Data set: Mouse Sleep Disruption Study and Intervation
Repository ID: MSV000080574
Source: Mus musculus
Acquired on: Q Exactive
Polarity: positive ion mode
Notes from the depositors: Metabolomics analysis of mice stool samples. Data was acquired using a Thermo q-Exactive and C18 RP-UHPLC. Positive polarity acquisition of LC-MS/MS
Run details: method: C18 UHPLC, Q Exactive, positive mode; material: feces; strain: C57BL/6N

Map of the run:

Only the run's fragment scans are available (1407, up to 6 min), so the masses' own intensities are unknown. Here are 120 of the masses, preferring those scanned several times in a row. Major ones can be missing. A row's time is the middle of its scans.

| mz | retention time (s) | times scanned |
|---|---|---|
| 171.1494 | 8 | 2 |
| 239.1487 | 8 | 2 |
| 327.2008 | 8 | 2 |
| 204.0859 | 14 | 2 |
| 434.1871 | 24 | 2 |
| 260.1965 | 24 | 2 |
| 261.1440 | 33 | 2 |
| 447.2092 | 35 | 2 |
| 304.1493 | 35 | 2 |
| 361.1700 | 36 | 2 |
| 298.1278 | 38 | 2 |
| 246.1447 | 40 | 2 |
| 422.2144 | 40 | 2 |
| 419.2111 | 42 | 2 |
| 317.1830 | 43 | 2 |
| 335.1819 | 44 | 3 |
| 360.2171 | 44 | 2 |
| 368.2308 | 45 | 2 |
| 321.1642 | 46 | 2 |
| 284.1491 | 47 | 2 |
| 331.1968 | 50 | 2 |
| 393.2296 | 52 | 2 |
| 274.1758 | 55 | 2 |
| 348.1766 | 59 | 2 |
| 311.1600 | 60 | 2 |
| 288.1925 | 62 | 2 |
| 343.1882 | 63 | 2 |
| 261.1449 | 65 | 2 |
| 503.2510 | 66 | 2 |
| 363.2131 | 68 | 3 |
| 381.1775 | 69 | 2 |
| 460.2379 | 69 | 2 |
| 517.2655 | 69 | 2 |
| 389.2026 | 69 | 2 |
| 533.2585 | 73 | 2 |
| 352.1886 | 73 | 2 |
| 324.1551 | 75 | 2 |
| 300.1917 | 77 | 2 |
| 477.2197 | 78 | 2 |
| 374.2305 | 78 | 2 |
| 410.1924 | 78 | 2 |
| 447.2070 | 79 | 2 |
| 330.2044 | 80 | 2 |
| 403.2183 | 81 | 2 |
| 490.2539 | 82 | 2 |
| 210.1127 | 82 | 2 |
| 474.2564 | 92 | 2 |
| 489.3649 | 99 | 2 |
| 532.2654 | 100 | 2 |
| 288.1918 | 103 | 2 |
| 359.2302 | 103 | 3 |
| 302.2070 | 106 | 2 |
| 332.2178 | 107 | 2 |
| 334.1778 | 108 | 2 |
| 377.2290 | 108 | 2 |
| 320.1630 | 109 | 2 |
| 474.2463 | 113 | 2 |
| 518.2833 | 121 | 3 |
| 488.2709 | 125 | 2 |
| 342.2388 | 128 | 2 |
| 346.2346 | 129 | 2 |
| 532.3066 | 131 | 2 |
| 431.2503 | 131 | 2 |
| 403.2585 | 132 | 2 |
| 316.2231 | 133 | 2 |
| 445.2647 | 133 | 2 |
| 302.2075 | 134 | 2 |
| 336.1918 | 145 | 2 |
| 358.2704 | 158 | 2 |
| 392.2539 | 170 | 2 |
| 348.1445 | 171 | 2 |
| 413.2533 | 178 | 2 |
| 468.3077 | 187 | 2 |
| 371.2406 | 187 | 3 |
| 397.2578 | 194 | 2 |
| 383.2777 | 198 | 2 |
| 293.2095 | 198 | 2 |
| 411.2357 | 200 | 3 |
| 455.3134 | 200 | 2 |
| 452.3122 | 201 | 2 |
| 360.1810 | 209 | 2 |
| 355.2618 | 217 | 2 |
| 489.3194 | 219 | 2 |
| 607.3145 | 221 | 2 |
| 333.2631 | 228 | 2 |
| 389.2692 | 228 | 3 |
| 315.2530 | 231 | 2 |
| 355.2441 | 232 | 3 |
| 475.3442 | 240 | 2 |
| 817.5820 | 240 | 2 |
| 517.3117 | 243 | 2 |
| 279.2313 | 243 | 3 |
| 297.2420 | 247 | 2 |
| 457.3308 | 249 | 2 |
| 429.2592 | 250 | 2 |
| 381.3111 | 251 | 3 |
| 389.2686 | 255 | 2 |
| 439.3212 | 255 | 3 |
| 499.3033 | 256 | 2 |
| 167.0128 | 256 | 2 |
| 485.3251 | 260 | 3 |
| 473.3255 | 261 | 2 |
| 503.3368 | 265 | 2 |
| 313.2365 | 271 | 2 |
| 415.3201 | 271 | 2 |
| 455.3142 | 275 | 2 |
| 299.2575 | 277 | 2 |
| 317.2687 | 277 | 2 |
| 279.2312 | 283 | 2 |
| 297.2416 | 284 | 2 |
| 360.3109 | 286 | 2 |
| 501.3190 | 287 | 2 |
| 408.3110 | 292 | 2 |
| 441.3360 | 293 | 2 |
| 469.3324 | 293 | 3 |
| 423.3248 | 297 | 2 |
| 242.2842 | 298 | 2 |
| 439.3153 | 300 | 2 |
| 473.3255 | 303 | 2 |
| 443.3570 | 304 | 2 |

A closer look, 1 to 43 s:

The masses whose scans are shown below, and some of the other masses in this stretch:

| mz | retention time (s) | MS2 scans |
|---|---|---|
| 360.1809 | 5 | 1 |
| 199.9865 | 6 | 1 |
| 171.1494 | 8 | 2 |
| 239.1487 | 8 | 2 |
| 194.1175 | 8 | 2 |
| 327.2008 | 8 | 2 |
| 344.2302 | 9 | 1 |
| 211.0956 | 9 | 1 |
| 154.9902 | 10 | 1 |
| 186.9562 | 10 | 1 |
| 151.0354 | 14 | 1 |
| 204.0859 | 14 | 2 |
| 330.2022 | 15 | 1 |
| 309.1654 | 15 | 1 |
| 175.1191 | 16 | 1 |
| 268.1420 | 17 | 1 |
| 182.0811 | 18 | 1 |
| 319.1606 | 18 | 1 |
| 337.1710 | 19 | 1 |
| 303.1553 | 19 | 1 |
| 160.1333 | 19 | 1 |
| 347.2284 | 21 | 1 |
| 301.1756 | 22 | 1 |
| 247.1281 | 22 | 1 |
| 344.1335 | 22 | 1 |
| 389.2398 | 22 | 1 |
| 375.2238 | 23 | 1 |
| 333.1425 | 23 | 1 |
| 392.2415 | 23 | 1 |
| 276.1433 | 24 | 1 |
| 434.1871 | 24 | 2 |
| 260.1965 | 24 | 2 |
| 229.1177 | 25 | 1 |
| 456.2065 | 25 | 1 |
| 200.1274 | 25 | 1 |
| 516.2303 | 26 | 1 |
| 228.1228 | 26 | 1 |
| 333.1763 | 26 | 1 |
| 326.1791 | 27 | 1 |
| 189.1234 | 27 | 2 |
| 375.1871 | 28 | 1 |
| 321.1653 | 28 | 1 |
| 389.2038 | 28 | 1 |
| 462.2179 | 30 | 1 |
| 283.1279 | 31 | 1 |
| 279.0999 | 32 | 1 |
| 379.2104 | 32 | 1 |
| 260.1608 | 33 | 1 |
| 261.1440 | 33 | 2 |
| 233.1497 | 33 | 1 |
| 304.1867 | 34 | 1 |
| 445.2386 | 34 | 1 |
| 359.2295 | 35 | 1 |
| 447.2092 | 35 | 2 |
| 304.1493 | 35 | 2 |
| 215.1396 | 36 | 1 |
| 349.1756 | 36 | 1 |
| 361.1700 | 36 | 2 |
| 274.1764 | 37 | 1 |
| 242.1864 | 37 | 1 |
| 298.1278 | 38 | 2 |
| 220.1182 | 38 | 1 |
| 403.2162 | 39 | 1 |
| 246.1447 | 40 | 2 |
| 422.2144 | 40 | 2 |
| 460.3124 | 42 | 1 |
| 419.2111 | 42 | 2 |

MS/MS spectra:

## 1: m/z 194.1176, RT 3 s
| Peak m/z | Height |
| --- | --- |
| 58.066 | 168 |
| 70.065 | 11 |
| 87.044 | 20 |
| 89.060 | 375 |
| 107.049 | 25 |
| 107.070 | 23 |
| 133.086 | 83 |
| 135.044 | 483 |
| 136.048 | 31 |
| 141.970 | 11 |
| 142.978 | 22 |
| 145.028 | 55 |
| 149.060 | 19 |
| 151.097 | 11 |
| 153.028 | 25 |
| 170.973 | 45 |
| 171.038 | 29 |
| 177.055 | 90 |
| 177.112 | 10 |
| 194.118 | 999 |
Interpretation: The ion is C11H16NO2+.
Structure candidates for C11H16NO2 [M]+, most likely first:
(4-carboxyphenyl)methyl-trimethylazanium, C[N+](C)(C)Cc1ccc(C(=O)O)cc1, p=10%
none of these, p=90%
Annotated peaks:
58.066 C3H8N+
87.044 C4H7O2+
107.049 C7H7O+
135.044 C8H7O2+
194.118 precursor

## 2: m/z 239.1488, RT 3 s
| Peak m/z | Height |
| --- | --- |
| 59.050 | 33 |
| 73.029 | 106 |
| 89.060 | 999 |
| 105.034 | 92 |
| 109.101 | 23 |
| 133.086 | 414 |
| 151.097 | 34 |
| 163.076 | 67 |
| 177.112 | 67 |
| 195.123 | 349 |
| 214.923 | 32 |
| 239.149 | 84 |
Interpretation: The ion is C10H23O6+. Class: Organooxygen compounds. May be an in-source fragment.
Annotated peaks:
73.029 C3H5O2+
89.060 C4H9O2+
105.034 C7H5O+
133.086 C6H13O3+
177.112 C8H17O4+
195.123 C8H19O5+
239.149 precursor

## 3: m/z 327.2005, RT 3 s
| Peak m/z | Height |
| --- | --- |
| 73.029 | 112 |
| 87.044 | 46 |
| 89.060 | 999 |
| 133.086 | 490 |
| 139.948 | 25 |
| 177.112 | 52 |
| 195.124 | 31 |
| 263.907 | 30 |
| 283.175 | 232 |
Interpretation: Best structure, with high confidence: heptaethylene glycol, OCCOCCOCCOCCOCCOCCOCCO (C14H30O8, [M+H]+). Class: Organooxygen compounds.
Structure candidates for C14H30O8 [M+H]+, most likely first:
heptaethylene glycol, OCCOCCOCCOCCOCCOCCOCCO, p=99%
none of these, p=1%
Annotated peaks:
73.029 C3H5O2+
87.044 C4H7O2+
89.060 C4H9O2+ (piece *CCOCCO)
133.086 C6H13O3+ (piece *CCOCCOCCO)
177.112 C8H17O4+ (piece *CCOCCOCCOCCO)
283.175 C12H27O7+

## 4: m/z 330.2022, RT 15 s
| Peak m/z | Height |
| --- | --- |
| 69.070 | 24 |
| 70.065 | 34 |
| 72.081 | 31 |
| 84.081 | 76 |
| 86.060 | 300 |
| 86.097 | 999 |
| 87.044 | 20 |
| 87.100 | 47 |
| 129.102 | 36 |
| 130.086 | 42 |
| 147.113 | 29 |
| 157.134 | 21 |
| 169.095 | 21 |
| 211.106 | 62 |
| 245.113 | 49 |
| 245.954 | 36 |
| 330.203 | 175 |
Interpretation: Best ion formula, uncertain: C15H28N3O5+.
Annotated peaks:
84.081 C5H10N+
86.060 C4H8NO+
86.097 C5H12N+
130.086 C6H12NO2+
245.113 C10H17N2O5+
330.203 precursor

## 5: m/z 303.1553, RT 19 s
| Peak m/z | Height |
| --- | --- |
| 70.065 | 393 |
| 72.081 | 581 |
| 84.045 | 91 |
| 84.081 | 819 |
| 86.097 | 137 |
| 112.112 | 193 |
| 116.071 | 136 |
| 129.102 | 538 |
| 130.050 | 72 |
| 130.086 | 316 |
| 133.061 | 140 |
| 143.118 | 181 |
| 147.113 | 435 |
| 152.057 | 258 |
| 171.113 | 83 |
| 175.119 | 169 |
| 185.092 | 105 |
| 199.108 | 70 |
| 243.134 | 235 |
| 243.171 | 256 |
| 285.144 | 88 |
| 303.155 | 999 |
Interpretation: Best ion formula, uncertain: C13H23N2O6+. This ion alone may not settle the call.
Annotated peaks:
70.065 C4H8N+
72.081 C4H10N+
84.045 C4H6NO+
84.081 C5H10N+
86.097 C5H12N+
112.112 C7H14N+
116.071 C5H10NO2+
130.050 C5H8NO3+
130.086 C6H12NO2+
133.061 C4H9N2O3+
143.118 C7H15N2O+
147.113 C6H15N2O2+
171.113 C8H15N2O2+
185.092 C8H13N2O3+
199.108 C9H15N2O3+
243.134 C11H19N2O4+
285.144 C13H21N2O5+
303.155 precursor

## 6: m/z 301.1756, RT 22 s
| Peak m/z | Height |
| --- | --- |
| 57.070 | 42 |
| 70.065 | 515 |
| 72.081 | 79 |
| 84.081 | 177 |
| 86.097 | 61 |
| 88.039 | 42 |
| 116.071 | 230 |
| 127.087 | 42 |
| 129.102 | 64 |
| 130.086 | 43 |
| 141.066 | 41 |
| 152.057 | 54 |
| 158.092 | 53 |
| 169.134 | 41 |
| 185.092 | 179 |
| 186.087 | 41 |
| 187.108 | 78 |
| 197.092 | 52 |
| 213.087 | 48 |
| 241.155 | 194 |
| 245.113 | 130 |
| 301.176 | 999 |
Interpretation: Best ion formula, uncertain: C14H25N2O5+. Class: Carboxylic acids and derivatives.
Annotated peaks:
57.070 C4H9+
70.065 C4H8N+
72.081 C4H10N+
84.081 C5H10N+
86.097 C5H12N+
88.039 C3H6NO2+
116.071 C5H10NO2+
127.087 C6H11N2O+
130.086 C6H12NO2+
141.066 C6H9N2O2+
169.134 C9H17N2O+
185.092 C8H13N2O3+
187.108 C8H15N2O3+
197.092 C9H13N2O3+
213.087 C9H13N2O4+
241.155 C12H21N2O3+
245.113 C10H17N2O5+
301.176 precursor

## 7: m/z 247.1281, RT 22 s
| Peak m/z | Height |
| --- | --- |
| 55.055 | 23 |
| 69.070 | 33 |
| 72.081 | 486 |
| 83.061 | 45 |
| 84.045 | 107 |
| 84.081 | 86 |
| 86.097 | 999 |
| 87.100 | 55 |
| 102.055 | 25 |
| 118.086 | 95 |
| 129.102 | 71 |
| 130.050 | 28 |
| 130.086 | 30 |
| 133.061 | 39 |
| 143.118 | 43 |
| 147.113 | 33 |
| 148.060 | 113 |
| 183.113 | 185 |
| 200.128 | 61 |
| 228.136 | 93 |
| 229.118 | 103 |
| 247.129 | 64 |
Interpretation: C10H19N2O5+; most likely C10H18N2O5 as [M+H]+. No structure assigned. Class: Carboxylic acids and derivatives.
Structure candidates for C10H18N2O5 [M+H]+, most likely first:
Ile-Asp, CCC(C)C(N)C(=O)NC(CC(=O)O)C(=O)O, p=13%
Leu-Asp, CC(C)CC(N)C(=O)NC(CC(=O)O)C(=O)O, p=11%
Asp-Ile, CCC(C)C(NC(=O)C(N)CC(=O)O)C(=O)O, p=7%
none of these, p=69%
Annotated peaks:
72.081 C4H10N+
83.061 C4H7N2+
84.045 C4H6NO+
84.081 C5H10N+
86.097 C5H12N+
118.086 C5H12NO2+
143.118 C7H15N2O+
148.060 C5H10NO4+
183.113 C9H15N2O2+
229.118 C10H17N2O4+
247.129 precursor

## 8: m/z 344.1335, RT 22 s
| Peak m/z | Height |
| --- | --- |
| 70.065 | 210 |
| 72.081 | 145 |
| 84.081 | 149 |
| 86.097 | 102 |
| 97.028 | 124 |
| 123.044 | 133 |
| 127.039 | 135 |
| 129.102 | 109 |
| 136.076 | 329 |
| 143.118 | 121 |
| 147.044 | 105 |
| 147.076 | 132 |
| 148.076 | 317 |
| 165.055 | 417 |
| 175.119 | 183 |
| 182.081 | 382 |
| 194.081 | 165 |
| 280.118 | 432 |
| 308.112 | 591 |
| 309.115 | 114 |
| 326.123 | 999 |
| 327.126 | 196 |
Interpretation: Likely N-Fructosyl tyrosine, O=C(O)C(Cc1ccc(O)cc1)NCC1(O)OC(CO)C(O)C1O or a close isomer (C15H21NO8, [M+H]+). Class: Carboxylic acids and derivatives.
Structure candidates for C15H21NO8 [M+H]+, most likely first:
N-Fructosyl tyrosine, O=C(O)C(Cc1ccc(O)cc1)NCC1(O)OC(CO)C(O)C1O, p=27%
N-(1-deoxy-fructopyranos-1-yl)-tyrosine betaine, O=C(O)C(Cc1ccc(O)cc1)NCC1(O)OCC(O)C(O)C1O, p=15%
O=C(O)C(Cc1ccc(O)cc1)NCC(=O)C(O)C(O)C(O)CO, p=3%
none of these, p=55%
Annotated peaks:
70.065 C4H8N+
72.081 C4H10N+
84.081 C5H10N+
86.097 C5H12N+
97.028 C5H5O2+
123.044 C7H7O2+
127.039 C6H7O3+
136.076 C8H10NO+
147.044 C9H7O2+
148.076 C9H10NO+
165.055 C9H9O3+
182.081 C9H12NO3+
194.081 C10H12NO3+
280.118 C14H18NO5+
308.112 C15H18NO6+
326.123 C15H20NO7+

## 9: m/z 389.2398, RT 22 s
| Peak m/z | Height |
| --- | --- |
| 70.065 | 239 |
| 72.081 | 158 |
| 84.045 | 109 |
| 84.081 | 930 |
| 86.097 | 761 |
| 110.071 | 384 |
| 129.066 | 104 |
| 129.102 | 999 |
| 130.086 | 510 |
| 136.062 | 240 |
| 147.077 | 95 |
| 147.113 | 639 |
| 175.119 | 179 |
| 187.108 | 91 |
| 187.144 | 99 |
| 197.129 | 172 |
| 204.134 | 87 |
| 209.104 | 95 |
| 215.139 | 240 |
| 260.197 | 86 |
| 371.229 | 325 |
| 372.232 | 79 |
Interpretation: [M+H]+ of C17H32N4O6; a weak lead is glutamylleucyllysine, CC(C)CC(NC(=O)C(N)CCC(=O)O)C(=O)NC(CCCCN)C(=O)O or something close to it. Class: Polypeptides.
Structure candidates for C17H32N4O6 [M+H]+, most likely first:
glutamylleucyllysine, CC(C)CC(NC(=O)C(N)CCC(=O)O)C(=O)NC(CCCCN)C(=O)O, p=21%
leucylglutamyllysine, CC(C)CC(N)C(=O)NC(CCC(=O)O)C(=O)NC(CCCCN)C(=O)O, p=9%
glutamylisoleucyllysine, CCC(C)C(NC(=O)C(N)CCC(=O)O)C(=O)NC(CCCCN)C(=O)O, p=6%
IEK, CCC(C)C(N)C(=O)NC(CCC(=O)O)C(=O)NC(CCCCN)C(=O)O, p=4%
none of these, p=60%
Annotated peaks:
70.065 C4H8N+
72.081 C4H10N+
84.045 C4H6NO+
84.081 C5H10N+
86.097 C5H12N+
110.071 C5H8N3+
129.066 C5H9N2O2+
130.086 C6H12NO2+
147.077 C5H11N2O3+
147.113 C6H15N2O2+
175.119 C6H15N4O2+
187.108 C8H15N2O3+
187.144 C9H19N2O2+
197.129 C10H17N2O2+
204.134 C8H18N3O3+
209.104 C9H13N4O2+
215.139 C10H19N2O3+
260.197 C12H26N3O3+
371.229 C17H31N4O5+

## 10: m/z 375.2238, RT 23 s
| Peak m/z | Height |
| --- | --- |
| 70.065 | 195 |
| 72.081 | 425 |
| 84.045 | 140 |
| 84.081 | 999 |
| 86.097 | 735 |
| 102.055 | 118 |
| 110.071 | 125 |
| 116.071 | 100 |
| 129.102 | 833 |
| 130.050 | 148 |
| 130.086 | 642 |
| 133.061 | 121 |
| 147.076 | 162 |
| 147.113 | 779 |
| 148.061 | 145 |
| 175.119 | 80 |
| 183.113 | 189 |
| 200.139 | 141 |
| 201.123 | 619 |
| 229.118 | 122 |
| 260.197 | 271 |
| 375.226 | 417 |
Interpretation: C16H31N4O6+; most likely C16H30N4O6 as [M+H]+. No structure assigned.
Structure candidates for C16H30N4O6 [M+H]+, most likely first:
aspartylleucyllysine, CC(C)CC(NC(=O)C(N)CC(=O)O)C(=O)NC(CCCCN)C(=O)O, p=27%
aspartylisoleucyllysine, CCC(C)C(NC(=O)C(N)CC(=O)O)C(=O)NC(CCCCN)C(=O)O, p=6%
leucylaspartyllysine, CC(C)CC(N)C(=O)NC(CC(=O)O)C(=O)NC(CCCCN)C(=O)O, p=4%
none of these, p=63%
Annotated peaks:
70.065 C4H8N+
72.081 C4H10N+
84.045 C4H6NO+
84.081 C5H10N+
86.097 C5H12N+
102.055 C4H8NO2+
110.071 C5H8N3+
116.071 C5H10NO2+
130.050 C5H8NO3+
130.086 C6H12NO2+
133.061 C4H9N2O3+
147.076 C5H11N2O3+
147.113 C6H15N2O2+
148.061 C5H10NO4+
175.119 C6H15N4O2+
183.113 C9H15N2O2+
200.139 C9H18N3O2+
201.123 C9H17N2O3+
229.118 C10H17N2O4+
260.197 C12H26N3O3+
375.226 precursor

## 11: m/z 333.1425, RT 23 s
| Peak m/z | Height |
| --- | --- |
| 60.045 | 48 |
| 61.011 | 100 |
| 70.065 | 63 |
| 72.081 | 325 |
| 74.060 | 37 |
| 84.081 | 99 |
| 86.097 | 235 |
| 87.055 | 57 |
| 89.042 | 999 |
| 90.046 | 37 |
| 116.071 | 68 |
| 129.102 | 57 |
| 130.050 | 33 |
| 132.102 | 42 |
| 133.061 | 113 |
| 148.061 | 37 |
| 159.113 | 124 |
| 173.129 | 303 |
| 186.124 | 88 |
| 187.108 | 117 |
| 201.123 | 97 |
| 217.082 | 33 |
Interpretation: Best ion formula, uncertain: C12H21N4O7+. This scan alone may not settle the call.
Annotated peaks:
60.045 C2H6NO+
70.065 C4H8N+
72.081 C4H10N+
84.081 C5H10N+
86.097 C5H12N+
87.055 C3H7N2O+
116.071 C5H10NO2+
132.102 C6H14NO2+
133.061 C4H9N2O3+
159.113 C7H15N2O2+
173.129 C8H17N2O2+
186.124 C8H16N3O2+
187.108 C8H15N2O3+
201.123 C9H17N2O3+

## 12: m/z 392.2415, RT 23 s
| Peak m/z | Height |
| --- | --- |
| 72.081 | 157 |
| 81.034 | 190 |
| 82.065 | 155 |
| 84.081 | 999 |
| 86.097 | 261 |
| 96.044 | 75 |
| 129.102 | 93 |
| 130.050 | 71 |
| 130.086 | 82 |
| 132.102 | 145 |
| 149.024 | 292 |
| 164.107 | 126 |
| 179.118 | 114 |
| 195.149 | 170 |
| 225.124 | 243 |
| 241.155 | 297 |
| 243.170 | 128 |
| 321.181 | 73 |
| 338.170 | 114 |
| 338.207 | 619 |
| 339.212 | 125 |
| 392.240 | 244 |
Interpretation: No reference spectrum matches. No formula scored well. Low-mass fragments fit 130.050 C5H8NO3+, 86.097 C5H12N+, 84.081 C5H10N+, 82.065 C5H8N+, 81.034 C5H5O+, 72.081 C4H10N+. Commonly read as 86.097 (leucine or isoleucine immonium), 84.081 (lysine or pipecolate immonium), though other structures fit.

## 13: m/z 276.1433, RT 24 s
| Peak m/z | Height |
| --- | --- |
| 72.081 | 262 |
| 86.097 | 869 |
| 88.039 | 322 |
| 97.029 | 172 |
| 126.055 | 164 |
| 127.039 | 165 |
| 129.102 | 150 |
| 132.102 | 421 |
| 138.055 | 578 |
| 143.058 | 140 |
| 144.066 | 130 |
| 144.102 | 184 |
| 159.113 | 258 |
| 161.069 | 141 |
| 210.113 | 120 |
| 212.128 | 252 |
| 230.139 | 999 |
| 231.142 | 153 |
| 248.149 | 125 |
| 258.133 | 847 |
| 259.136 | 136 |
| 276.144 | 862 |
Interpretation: Best ion formula, uncertain: C12H22NO6+. This scan alone may not settle the call.
Annotated peaks:
72.081 C4H10N+
86.097 C5H12N+
88.039 C3H6NO2+
97.029 C5H5O2+
126.055 C6H8NO2+
127.039 C6H7O3+
132.102 C6H14NO2+
138.055 C7H8NO2+
144.066 C6H10NO3+
144.102 C7H14NO2+
210.113 C11H16NO3+
212.128 C11H18NO3+
230.139 C11H20NO4+
248.149 C11H22NO5+
258.133 C12H20NO5+
276.144 precursor

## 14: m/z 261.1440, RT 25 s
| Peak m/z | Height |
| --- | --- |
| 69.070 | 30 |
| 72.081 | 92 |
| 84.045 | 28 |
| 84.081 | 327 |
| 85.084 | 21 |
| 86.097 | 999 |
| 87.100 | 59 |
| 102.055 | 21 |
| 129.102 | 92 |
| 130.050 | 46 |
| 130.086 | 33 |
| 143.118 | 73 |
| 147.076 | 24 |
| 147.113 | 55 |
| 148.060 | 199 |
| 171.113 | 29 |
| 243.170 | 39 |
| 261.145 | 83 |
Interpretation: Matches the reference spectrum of Leu-Glu. Formula C11H20N2O5, ion [M+H]+, structure O=C(O)C(CCC(=O)O)NC(=O)C(N)CC(C)C. Regioisomers cannot be ruled out by MS2.
Annotated peaks:
69.070 C5H9+
72.081 C4H10N+
84.045 C4H6NO+
84.081 C5H10N+
86.097 C5H12N+
102.055 C4H8NO2+
130.050 C5H8NO3+
130.086 C6H12NO2+
143.118 C7H15N2O+
147.076 C5H11N2O3+
147.113 C6H15N2O2+
148.060 C5H10NO4+
171.113 C8H15N2O2+
261.145 precursor

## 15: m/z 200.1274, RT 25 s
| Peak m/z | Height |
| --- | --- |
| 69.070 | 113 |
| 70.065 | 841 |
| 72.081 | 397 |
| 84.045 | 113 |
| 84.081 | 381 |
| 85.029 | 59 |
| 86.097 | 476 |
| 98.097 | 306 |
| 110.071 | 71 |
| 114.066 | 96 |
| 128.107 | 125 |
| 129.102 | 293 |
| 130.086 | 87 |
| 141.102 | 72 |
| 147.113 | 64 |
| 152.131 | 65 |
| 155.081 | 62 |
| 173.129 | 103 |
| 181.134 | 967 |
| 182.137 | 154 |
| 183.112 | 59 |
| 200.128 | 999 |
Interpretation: The ion is C10H18NO3+.
Annotated peaks:
69.070 C5H9+
70.065 C4H8N+
72.081 C4H10N+
84.045 C4H6NO+
84.081 C5H10N+
85.029 C4H5O2+
86.097 C5H12N+
98.097 C6H12N+
128.107 C7H14NO+
130.086 C6H12NO2+
200.128 precursor

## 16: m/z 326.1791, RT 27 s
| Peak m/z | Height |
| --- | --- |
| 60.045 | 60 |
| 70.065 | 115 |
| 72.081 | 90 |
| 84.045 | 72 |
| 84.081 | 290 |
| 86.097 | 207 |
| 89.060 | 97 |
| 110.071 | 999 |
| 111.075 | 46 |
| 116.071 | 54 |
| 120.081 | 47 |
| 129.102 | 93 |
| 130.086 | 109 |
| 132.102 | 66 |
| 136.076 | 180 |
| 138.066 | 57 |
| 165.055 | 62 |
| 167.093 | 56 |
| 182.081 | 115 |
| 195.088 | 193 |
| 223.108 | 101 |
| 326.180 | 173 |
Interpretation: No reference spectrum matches. No formula scored well. Low-mass fragments fit 116.071 C5H10NO2+, 89.060 C4H9O2+, 86.097 C5H12N+, 84.081 C5H10N+, 84.045 C4H6NO+, 72.081 C4H10N+, 70.065 C4H8N+, 60.045 C2H6NO+. Commonly read as 86.097 (leucine or isoleucine immonium), 84.081 (lysine or pipecolate immonium), though other structures fit.

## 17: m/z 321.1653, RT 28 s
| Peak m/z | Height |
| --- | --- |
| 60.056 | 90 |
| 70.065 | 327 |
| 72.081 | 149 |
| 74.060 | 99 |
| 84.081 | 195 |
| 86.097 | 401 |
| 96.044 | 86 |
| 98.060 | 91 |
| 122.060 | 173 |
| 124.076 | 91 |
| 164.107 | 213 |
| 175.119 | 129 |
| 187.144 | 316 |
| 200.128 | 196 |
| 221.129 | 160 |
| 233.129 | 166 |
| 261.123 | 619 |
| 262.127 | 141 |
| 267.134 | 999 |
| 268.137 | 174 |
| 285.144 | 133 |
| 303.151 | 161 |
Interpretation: C13H25N2O7+; most likely C13H24N2O7 as [M+H]+. No structure assigned.
Annotated peaks:
70.065 C4H8N+
72.081 C4H10N+
74.060 C3H8NO+
84.081 C5H10N+
86.097 C5H12N+
96.044 C5H6NO+
98.060 C5H8NO+
122.060 C7H8NO+
124.076 C7H10NO+
164.107 C10H14NO+
187.144 C9H19N2O2+
200.128 C10H18NO3+
221.129 C12H17N2O2+
267.134 C13H19N2O4+
285.144 C13H21N2O5+

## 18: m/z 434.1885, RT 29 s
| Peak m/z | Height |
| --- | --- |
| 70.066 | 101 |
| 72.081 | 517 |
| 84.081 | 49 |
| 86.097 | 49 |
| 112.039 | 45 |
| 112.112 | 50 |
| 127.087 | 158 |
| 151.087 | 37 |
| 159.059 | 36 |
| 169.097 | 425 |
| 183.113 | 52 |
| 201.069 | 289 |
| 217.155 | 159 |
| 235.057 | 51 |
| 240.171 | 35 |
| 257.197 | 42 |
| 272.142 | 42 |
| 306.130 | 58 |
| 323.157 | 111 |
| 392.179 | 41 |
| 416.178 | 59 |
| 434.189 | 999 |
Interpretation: C17H32N5O4S2+; most likely C17H31N5O4S2 as [M+H]+. No structure assigned. Class: Carboxylic acids and derivatives.
Annotated peaks:
70.066 C4H8N+
72.081 C4H10N+
84.081 C5H10N+
86.097 C5H12N+
112.039 C5H6NO2+
112.112 C7H14N+
127.087 C6H11N2O+
151.087 C8H11N2O+
159.059 C6H11N2OS+
169.097 C8H13N2O2+
183.113 C9H15N2O2+
217.155 C10H21N2O3+
240.171 C12H22N3O2+
257.197 C12H25N4O2+
272.142 C12H22N3O2S+
306.130 C12H24N3O2S2+
323.157 C12H27N4O2S2+
392.179 C15H30N5O3S2+
416.178 C17H30N5O3S2+
434.189 precursor

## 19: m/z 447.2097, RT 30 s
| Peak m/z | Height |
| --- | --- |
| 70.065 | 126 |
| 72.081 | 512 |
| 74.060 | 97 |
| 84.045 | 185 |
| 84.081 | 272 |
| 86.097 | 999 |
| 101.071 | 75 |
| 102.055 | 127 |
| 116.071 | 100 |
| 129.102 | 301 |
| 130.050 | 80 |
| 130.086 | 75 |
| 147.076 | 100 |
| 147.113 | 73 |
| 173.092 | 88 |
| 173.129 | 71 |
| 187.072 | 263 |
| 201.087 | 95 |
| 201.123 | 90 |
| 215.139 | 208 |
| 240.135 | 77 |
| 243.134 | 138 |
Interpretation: C18H31N4O9+; most likely C18H30N4O9 as [M+H]+. No structure assigned. Class: Polypeptides.
Annotated peaks:
70.065 C4H8N+
72.081 C4H10N+
74.060 C3H8NO+
84.045 C4H6NO+
84.081 C5H10N+
86.097 C5H12N+
101.071 C4H9N2O+
102.055 C4H8NO2+
116.071 C5H10NO2+
130.050 C5H8NO3+
130.086 C6H12NO2+
147.076 C5H11N2O3+
147.113 C6H15N2O2+
173.092 C7H13N2O3+
173.129 C8H17N2O2+
187.072 C7H11N2O4+
201.087 C8H13N2O4+
201.123 C9H17N2O3+
215.139 C10H19N2O3+
240.135 C11H18N3O3+
243.134 C11H19N2O4+

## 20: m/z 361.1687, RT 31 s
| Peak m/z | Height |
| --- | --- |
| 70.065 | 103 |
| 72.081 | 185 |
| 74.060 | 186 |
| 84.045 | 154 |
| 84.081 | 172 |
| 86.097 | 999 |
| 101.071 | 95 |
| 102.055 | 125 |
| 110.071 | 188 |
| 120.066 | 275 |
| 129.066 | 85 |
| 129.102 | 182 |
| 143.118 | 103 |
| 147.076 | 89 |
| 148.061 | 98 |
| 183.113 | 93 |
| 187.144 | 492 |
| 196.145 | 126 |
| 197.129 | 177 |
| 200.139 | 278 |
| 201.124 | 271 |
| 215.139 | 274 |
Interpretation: C14H25N4O7+; most likely C14H24N4O7 as [M+H]+. No structure assigned.
Annotated peaks:
70.065 C4H8N+
72.081 C4H10N+
74.060 C3H8NO+
84.045 C4H6NO+
84.081 C5H10N+
86.097 C5H12N+
101.071 C4H9N2O+
102.055 C4H8NO2+
110.071 C5H8N3+
129.066 C5H9N2O2+
143.118 C7H15N2O+
147.076 C5H11N2O3+
148.061 C5H10NO4+
183.113 C9H15N2O2+
187.144 C9H19N2O2+
196.145 C10H18N3O+
197.129 C10H17N2O2+
200.139 C9H18N3O2+
201.124 C9H17N2O3+
215.139 C10H19N2O3+

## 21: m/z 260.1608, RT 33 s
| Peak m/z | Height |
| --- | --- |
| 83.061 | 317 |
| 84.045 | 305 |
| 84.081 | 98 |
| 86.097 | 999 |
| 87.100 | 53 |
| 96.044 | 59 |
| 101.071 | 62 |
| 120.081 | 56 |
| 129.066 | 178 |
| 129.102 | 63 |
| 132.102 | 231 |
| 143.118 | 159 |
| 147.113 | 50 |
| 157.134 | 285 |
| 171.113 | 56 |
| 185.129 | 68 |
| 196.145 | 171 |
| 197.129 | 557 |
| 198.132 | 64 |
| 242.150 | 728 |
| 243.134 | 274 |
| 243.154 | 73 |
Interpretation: C11H22N3O4+; most likely C11H21N3O4 as [M+H]+. No structure assigned. Class: Carboxylic acids and derivatives.
Structure candidates for C11H21N3O4 [M+H]+, most likely first:
Gln-Ile, CCC(C)C(NC(=O)C(N)CCC(N)=O)C(=O)O, p=10%
Gln-Leu, CC(C)CC(NC(=O)C(N)CCC(N)=O)C(=O)O, p=6%
none of these, p=84%
Annotated peaks:
83.061 C4H7N2+
84.045 C4H6NO+
84.081 C5H10N+
86.097 C5H12N+
96.044 C5H6NO+
101.071 C4H9N2O+
129.066 C5H9N2O2+
132.102 C6H14NO2+
143.118 C7H15N2O+
147.113 C6H15N2O2+
157.134 C8H17N2O+
171.113 C8H15N2O2+
185.129 C9H17N2O2+
196.145 C10H18N3O+
197.129 C10H17N2O2+
242.150 C11H20N3O3+
243.134 C11H19N2O4+

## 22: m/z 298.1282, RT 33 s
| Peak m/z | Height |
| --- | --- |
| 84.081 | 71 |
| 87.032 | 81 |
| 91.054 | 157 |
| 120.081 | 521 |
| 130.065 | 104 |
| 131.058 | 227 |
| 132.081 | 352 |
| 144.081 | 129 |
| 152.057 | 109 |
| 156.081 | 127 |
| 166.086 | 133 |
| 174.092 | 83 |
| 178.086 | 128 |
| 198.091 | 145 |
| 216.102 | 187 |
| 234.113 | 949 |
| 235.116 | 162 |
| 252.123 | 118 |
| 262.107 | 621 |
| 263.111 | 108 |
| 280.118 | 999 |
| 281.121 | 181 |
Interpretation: Level 3: related to the [M+H]+ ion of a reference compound, O=CC(NC(Cc1ccccc1)C(=O)O)C(O)C(O)C(O)CO, with -CH2O (-30.0106 Da). That gives C14H19NO6 ([M+H]+). The formula is firmer than the structure.
Annotated peaks:
91.054 C7H7+
130.065 C9H8N+
132.081 C9H10N+
144.081 C10H10N+
156.081 C11H10N+
166.086 C9H12NO2+
174.092 C11H12NO+
178.086 C10H12NO2+
198.091 C13H12NO+
216.102 C13H14NO2+
234.113 C13H16NO3+
252.123 C13H18NO4+
262.107 C14H16NO4+
280.118 C14H18NO5+

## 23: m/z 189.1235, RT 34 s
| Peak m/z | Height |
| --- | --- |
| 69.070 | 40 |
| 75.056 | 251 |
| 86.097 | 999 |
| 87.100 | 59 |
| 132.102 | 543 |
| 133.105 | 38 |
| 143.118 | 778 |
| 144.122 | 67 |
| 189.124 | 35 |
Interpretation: C8H17N2O3+; most likely C8H16N2O3 as [M+H]+. No structure assigned. Class: Carboxylic acids and derivatives.
Structure candidates for C8H16N2O3 [M+H]+, most likely first:
Gly-Ile, CCC(C)C(NC(=O)CN)C(=O)O, p=15%
Gly-Leu, CC(C)CC(NC(=O)CN)C(=O)O, p=12%
none of these, p=73%
Annotated peaks:
69.070 C5H9+
75.056 C2H7N2O+
86.097 C5H12N+
132.102 C6H14NO2+
143.118 C7H15N2O+
189.124 precursor

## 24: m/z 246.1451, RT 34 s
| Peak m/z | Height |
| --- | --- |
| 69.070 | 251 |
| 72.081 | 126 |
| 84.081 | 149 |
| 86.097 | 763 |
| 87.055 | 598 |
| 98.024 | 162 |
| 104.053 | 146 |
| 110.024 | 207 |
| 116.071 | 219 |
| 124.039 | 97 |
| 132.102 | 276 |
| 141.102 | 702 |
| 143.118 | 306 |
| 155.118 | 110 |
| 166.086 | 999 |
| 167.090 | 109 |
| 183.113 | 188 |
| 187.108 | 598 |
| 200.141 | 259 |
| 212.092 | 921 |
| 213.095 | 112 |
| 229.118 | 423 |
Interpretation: C10H20N3O4+; most likely C10H19N3O4 as [M+H]+. No structure assigned. Class: Carboxylic acids and derivatives.
Structure candidates for C10H19N3O4 [M+H]+, most likely first:
Asparaginyl-Isoleucine, CCC(C)C(NC(=O)C(N)CC(N)=O)C(=O)O, p=18%
Asn-Leu, CC(C)CC(NC(=O)C(N)CC(N)=O)C(=O)O, p=4%
none of these, p=78%
Annotated peaks:
69.070 C5H9+
72.081 C4H10N+
84.081 C5H10N+
86.097 C5H12N+
87.055 C3H7N2O+
98.024 C4H4NO2+
110.024 C5H4NO2+
116.071 C5H10NO2+
124.039 C6H6NO2+
132.102 C6H14NO2+
141.102 C7H13N2O+
143.118 C7H15N2O+
155.118 C8H15N2O+
166.086 C9H12NO2+
183.113 C9H15N2O2+
187.108 C8H15N2O3+
200.141 C9H18N3O2+
229.118 C10H17N2O4+

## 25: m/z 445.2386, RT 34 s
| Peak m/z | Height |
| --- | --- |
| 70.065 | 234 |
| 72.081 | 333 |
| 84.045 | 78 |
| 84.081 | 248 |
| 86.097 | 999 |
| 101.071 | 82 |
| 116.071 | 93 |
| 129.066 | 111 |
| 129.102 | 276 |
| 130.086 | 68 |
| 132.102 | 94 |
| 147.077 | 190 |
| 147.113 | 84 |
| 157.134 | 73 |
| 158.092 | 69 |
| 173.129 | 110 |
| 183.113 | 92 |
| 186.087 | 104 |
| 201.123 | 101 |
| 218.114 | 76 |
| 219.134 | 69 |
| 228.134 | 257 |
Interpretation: C18H33N6O7+; most likely C18H32N6O7 as [M+H]+. No structure assigned. This scan alone may not settle the call.
Annotated peaks:
70.065 C4H8N+
72.081 C4H10N+
84.045 C4H6NO+
84.081 C5H10N+
86.097 C5H12N+
101.071 C4H9N2O+
116.071 C5H10NO2+
129.066 C5H9N2O2+
130.086 C6H12NO2+
132.102 C6H14NO2+
147.077 C5H11N2O3+
147.113 C6H15N2O2+
157.134 C8H17N2O+
158.092 C6H12N3O2+
173.129 C8H17N2O2+
183.113 C9H15N2O2+
186.087 C7H12N3O3+
201.123 C9H17N2O3+
218.114 C8H16N3O4+
228.134 C10H18N3O3+

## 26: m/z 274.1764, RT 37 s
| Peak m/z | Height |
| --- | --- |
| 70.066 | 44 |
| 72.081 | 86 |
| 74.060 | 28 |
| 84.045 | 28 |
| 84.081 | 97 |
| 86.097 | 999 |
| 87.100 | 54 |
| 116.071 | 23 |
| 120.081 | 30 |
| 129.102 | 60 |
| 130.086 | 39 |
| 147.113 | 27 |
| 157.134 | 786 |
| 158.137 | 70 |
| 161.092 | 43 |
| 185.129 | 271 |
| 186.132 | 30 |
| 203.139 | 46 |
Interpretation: C12H24N3O4+; most likely C12H23N3O4 as [M+H]+. No structure assigned. Class: Polypeptides.
Structure candidates for C12H23N3O4 [M+H]+, most likely first:
Ile-Ala-Ala, CCC(C)C(N)C(=O)NC(C)C(=O)NC(C)C(=O)O, p=15%
Leu-Ala-Ala, CC(C)CC(N)C(=O)NC(C)C(=O)NC(C)C(=O)O, p=11%
none of these, p=74%
Annotated peaks:
70.066 C4H8N+
72.081 C4H10N+
84.081 C5H10N+
86.097 C5H12N+
157.134 C8H17N2O+
161.092 C6H13N2O3+
185.129 C9H17N2O2+
203.139 C9H19N2O3+

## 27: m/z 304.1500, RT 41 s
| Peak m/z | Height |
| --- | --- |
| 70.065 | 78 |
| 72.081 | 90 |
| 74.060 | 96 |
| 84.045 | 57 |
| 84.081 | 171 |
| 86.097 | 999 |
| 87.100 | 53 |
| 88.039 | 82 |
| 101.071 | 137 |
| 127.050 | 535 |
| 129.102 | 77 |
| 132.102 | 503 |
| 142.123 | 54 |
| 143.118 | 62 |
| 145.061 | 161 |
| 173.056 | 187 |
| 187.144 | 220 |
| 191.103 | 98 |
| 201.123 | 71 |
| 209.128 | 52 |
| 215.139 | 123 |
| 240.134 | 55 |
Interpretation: C12H22N3O6+; most likely C12H21N3O6 as [M+H]+. No structure assigned.
Structure candidates for C12H21N3O6 [M+H]+, most likely first:
Gly-Asp-Ile, CCC(C)C(NC(=O)C(CC(=O)O)NC(=O)CN)C(=O)O, p=9%
Gly-Asp-Leu, CC(C)CC(NC(=O)C(CC(=O)O)NC(=O)CN)C(=O)O, p=6%
Asp-Gly-Leu, CC(C)CC(NC(=O)CNC(=O)C(N)CC(=O)O)C(=O)O, p=3%
none of these, p=82%
Annotated peaks:
70.065 C4H8N+
72.081 C4H10N+
74.060 C3H8NO+
84.045 C4H6NO+
84.081 C5H10N+
86.097 C5H12N+
88.039 C3H6NO2+
101.071 C4H9N2O+
127.050 C5H7N2O2+
132.102 C6H14NO2+
142.123 C8H16NO+
143.118 C7H15N2O+
145.061 C5H9N2O3+
173.056 C6H9N2O4+
187.144 C9H19N2O2+
191.103 C7H15N2O4+
201.123 C9H17N2O3+
209.128 C11H17N2O2+
215.139 C10H19N2O3+
240.134 C11H18N3O3+

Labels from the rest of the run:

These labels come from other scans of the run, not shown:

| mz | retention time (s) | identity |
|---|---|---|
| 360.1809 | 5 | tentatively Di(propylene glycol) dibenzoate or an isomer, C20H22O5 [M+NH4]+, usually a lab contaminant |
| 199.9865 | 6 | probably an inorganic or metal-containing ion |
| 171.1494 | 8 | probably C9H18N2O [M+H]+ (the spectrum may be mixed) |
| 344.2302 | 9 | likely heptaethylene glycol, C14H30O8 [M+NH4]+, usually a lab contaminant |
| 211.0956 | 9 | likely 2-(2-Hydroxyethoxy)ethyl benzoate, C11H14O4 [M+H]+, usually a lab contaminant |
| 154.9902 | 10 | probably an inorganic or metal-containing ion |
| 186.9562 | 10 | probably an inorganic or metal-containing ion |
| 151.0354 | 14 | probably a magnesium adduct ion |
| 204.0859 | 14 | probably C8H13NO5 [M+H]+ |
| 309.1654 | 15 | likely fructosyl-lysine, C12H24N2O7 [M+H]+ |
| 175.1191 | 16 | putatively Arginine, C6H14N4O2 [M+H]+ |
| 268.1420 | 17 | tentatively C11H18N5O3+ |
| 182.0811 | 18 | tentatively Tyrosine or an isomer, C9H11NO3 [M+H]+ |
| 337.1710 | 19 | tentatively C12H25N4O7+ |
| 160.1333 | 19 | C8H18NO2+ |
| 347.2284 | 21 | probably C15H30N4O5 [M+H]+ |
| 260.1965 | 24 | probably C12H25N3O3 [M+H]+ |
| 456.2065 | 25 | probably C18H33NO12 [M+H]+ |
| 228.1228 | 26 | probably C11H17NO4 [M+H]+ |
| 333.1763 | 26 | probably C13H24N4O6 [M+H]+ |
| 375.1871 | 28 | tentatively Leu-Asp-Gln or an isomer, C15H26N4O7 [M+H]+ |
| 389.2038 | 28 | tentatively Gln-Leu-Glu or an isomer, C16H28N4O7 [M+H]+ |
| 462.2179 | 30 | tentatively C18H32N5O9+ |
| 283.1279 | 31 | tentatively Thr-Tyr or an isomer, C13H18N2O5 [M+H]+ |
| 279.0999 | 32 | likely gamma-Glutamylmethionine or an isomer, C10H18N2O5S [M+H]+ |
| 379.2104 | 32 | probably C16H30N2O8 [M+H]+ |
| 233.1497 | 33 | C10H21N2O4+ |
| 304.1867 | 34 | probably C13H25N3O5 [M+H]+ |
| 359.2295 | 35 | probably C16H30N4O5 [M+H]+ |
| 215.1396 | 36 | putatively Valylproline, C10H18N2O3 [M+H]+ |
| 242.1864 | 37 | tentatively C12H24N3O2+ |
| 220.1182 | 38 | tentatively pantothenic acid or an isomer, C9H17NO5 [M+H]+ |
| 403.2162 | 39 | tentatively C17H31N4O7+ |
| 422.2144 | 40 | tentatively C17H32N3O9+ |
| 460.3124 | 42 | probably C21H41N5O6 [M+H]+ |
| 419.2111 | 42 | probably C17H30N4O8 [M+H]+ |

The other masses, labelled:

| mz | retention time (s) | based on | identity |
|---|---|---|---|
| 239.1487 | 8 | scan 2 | C10H23O6+ |
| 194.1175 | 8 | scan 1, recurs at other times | C11H16NO2+ (perhaps background, or a peak's tail) |
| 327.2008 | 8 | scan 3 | heptaethylene glycol, C14H30O8 [M+H]+, usually a lab contaminant |
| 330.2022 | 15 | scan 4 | tentatively C15H28N3O5+ |
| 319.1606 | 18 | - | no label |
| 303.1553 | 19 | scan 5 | tentatively C13H23N2O6+ |
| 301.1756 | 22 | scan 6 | tentatively C14H25N2O5+ |
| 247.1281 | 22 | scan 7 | probably C10H18N2O5 [M+H]+ |
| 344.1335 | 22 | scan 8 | likely N-Fructosyl tyrosine or an isomer, C15H21NO8 [M+H]+ |
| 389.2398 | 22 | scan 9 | tentatively glutamylleucyllysine or an isomer, C17H32N4O6 [M+H]+ |
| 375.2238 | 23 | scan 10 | probably C16H30N4O6 [M+H]+ |
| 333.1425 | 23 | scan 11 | tentatively C12H21N4O7+ |
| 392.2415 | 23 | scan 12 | no label |
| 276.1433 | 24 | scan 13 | tentatively C12H22NO6+ |
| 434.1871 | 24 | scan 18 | probably C17H31N5O4S2 [M+H]+ |
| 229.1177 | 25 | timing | probably [M+H-H2O]+ of the molecule that gives 247.1281 (C10H18N2O5) |
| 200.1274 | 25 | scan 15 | C10H18NO3+ |
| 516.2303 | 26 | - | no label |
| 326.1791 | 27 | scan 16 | no label |
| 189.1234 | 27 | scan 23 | probably C8H16N2O3 [M+H]+ |
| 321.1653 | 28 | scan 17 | probably C13H24N2O7 [M+H]+ |
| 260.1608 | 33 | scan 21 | probably C11H21N3O4 [M+H]+ |
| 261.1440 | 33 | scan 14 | putatively Leu-Glu or an isomer, C11H20N2O5 [M+H]+ |
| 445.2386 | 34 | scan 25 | probably C18H32N6O7 [M+H]+ |
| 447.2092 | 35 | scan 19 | probably C18H30N4O9 [M+H]+ |
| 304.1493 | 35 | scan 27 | probably C12H21N3O6 [M+H]+ |
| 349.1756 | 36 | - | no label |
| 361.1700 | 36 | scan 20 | probably C14H24N4O7 [M+H]+ |
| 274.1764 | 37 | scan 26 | probably C12H23N3O4 [M+H]+ |
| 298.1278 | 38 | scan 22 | probably C14H19NO6 [M+H]+ |
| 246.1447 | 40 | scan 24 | probably C10H19N3O4 [M+H]+ |

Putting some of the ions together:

- At 22 s, 2 masses probably come from one molecule, C10H18N2O5: 247.1281 [M+H]+ and 229.1177 [M+H-H2O]+.